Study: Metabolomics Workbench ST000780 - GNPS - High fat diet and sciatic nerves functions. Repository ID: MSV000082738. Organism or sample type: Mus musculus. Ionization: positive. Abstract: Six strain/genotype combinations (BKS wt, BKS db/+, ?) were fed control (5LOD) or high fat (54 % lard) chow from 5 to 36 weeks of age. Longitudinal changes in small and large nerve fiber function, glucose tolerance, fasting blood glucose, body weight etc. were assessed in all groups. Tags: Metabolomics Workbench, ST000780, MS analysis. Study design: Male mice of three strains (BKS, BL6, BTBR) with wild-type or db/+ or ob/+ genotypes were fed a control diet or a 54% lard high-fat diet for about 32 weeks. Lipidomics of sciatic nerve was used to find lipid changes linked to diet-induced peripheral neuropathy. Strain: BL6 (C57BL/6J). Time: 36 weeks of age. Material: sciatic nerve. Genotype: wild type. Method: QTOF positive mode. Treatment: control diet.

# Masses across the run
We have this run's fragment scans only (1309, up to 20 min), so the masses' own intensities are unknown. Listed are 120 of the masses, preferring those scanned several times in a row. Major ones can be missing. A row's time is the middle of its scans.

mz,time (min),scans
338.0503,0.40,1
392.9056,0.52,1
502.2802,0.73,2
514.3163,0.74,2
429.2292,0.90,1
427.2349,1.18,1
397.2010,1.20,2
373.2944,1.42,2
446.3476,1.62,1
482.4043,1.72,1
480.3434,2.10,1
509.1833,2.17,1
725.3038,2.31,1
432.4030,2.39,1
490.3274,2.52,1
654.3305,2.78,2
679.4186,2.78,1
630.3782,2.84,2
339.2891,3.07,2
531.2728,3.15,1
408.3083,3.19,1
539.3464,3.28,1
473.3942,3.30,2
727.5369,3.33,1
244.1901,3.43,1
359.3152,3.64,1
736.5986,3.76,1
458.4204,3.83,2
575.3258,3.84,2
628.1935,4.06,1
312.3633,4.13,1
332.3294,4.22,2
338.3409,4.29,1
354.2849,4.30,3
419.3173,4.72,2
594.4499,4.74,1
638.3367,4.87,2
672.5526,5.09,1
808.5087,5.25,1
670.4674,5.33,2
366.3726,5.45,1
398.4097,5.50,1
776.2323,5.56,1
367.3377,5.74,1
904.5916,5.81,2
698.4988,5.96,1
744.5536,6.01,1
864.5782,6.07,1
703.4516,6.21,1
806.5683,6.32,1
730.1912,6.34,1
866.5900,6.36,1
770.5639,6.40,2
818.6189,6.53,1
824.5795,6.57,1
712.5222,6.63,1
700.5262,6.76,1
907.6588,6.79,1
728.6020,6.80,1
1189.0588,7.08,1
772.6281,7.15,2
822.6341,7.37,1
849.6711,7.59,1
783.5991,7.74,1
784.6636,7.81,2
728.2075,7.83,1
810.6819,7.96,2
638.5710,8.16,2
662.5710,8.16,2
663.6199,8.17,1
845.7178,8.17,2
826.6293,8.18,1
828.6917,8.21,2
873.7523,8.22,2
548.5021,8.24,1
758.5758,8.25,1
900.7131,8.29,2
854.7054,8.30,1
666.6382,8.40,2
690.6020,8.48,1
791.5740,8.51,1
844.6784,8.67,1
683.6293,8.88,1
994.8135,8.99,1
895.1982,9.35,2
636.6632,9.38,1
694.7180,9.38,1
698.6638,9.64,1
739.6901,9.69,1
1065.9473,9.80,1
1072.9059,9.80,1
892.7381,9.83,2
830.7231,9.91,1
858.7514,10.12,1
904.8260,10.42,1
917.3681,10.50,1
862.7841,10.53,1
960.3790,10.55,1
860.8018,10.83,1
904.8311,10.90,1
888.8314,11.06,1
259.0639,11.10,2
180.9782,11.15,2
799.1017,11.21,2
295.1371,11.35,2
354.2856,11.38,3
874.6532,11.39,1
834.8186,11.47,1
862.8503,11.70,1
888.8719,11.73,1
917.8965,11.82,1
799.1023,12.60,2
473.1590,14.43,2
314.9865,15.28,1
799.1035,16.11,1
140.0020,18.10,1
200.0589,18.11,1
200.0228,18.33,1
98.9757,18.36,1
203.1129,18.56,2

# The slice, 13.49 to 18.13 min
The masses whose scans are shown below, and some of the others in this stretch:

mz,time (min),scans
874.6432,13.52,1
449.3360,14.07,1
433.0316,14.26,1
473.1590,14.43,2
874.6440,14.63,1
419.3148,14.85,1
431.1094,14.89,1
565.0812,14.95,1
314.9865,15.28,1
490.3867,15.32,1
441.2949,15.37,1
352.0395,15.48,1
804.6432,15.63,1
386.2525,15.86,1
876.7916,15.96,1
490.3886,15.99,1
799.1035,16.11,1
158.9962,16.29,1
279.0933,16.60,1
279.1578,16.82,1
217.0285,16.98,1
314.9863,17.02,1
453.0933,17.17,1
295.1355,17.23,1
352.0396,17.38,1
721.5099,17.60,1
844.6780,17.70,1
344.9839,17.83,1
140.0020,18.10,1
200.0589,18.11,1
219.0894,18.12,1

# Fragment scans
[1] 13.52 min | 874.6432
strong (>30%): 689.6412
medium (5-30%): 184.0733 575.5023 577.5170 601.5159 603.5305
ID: Composition C48H93NO10P+; not identified further. Confidence 0.98. Class: Glycerophospholipids.
Annotated peaks:
  184.0733 C5H15NO4P+
  575.5023 C37H67O4+
  577.5170 C37H69O4+

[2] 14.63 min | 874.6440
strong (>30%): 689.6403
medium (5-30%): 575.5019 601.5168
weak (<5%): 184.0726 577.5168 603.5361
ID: Composition C48H93NO10P+; not identified further. Confidence 0.98. Class: Glycerophospholipids.
Annotated peaks:
  184.0726 C5H15NO4P+
  575.5019 C37H67O4+
  577.5168 C37H69O4+
  601.5168 C39H69O4+
  603.5361 C39H71O4+

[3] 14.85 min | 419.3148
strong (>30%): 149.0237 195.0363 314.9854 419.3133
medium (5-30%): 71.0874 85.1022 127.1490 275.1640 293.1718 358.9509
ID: Likely Diisononyl phthalate, CC(C)CCCCCCOC(=O)c1ccccc1C(=O)OCCCCCCC(C)C or a close isomer (C26H42O4, [M+H]+).

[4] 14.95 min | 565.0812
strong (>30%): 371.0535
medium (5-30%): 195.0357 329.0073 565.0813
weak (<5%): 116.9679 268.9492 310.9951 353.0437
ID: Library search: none. Ranked ion formulas (unconfirmed): C27H22N2O8PS+ 0.13.

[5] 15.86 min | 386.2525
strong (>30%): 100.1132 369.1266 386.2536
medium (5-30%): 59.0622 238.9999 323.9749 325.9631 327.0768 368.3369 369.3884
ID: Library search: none. No formula scored well. Low-mass fragments fit 100.1132 C6H14N+.

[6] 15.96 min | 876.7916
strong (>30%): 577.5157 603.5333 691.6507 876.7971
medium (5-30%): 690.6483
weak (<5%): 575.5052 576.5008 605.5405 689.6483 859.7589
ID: Best ion formula, uncertain: C55H104NO6+. The selected precursor is its M+2 isotope peak. Confidence 0.67.

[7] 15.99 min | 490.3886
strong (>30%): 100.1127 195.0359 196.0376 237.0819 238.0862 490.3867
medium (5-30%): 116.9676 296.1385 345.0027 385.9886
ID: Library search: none. No formula scored well. Low-mass fragments fit 100.1127 C6H14N+.

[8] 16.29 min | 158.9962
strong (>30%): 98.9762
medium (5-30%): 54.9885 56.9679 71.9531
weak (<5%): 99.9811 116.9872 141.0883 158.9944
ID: Reads as inorganic or metal-containing ion. Confidence 0.80.

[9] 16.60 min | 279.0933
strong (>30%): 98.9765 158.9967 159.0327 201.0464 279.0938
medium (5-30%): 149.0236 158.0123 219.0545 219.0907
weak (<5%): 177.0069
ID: Composition C18H16OP+; not identified further. Much of the strong signal is not assigned to this ion.

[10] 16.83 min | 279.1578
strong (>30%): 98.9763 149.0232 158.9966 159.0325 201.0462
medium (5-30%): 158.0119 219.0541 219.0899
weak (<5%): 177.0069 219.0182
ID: Likely calcium adduct ion: CaC10H27N2O4+. Confidence 0.73.

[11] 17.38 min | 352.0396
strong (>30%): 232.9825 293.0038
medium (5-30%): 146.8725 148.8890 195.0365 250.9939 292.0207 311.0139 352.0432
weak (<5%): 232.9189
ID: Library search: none. Ranked ion formulas (unconfirmed): C9H16NNaO10P+ 0.18. Precursor loses C2H4O2 to 292.0207.

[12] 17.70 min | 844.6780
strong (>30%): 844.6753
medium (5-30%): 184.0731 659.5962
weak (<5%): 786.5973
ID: C48H95NO8P+; most likely C48H94NO8P as [M+H]+. No structure assigned. Confidence 0.82. Class: Glycerophospholipids.
Annotated peaks:
  184.0731 C5H15NO4P+
  659.5962 C43H79O4+
  786.5973 C44H85NO8P+
  844.6753 C48H95NO8P+ (precursor)

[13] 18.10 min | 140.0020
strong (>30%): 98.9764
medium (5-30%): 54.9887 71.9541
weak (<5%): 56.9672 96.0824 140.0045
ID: Reads as inorganic or metal-containing ion. Confidence 0.80.

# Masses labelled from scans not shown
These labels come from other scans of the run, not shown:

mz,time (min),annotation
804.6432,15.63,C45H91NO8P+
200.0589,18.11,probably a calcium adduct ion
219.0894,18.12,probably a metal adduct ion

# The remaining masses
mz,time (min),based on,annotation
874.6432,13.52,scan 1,C48H93NO10P+
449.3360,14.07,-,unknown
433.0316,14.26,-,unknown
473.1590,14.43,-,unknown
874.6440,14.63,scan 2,C48H93NO10P+
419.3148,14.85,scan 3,"likely Diisononyl phthalate or an isomer, C26H42O4 [M+H]+, usually a lab contaminant"
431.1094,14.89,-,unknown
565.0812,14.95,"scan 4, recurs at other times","unknown (perhaps background, or a peak's tail)"
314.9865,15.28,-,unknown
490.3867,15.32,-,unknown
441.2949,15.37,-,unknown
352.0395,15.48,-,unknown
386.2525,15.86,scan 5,unknown
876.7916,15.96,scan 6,perhaps an isotope peak of C55H104NO6+
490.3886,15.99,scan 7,unknown
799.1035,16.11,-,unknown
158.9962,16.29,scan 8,probably an inorganic or metal-containing ion
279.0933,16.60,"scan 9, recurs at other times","probably C18H16OP+ (the spectrum may be mixed) (perhaps background, or a peak's tail)"
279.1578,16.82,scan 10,probably a calcium adduct ion
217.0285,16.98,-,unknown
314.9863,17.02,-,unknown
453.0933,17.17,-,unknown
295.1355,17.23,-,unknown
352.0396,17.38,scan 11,unknown
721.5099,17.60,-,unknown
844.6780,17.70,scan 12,probably C48H94NO8P [M+H]+
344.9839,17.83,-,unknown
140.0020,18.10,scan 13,probably an inorganic or metal-containing ion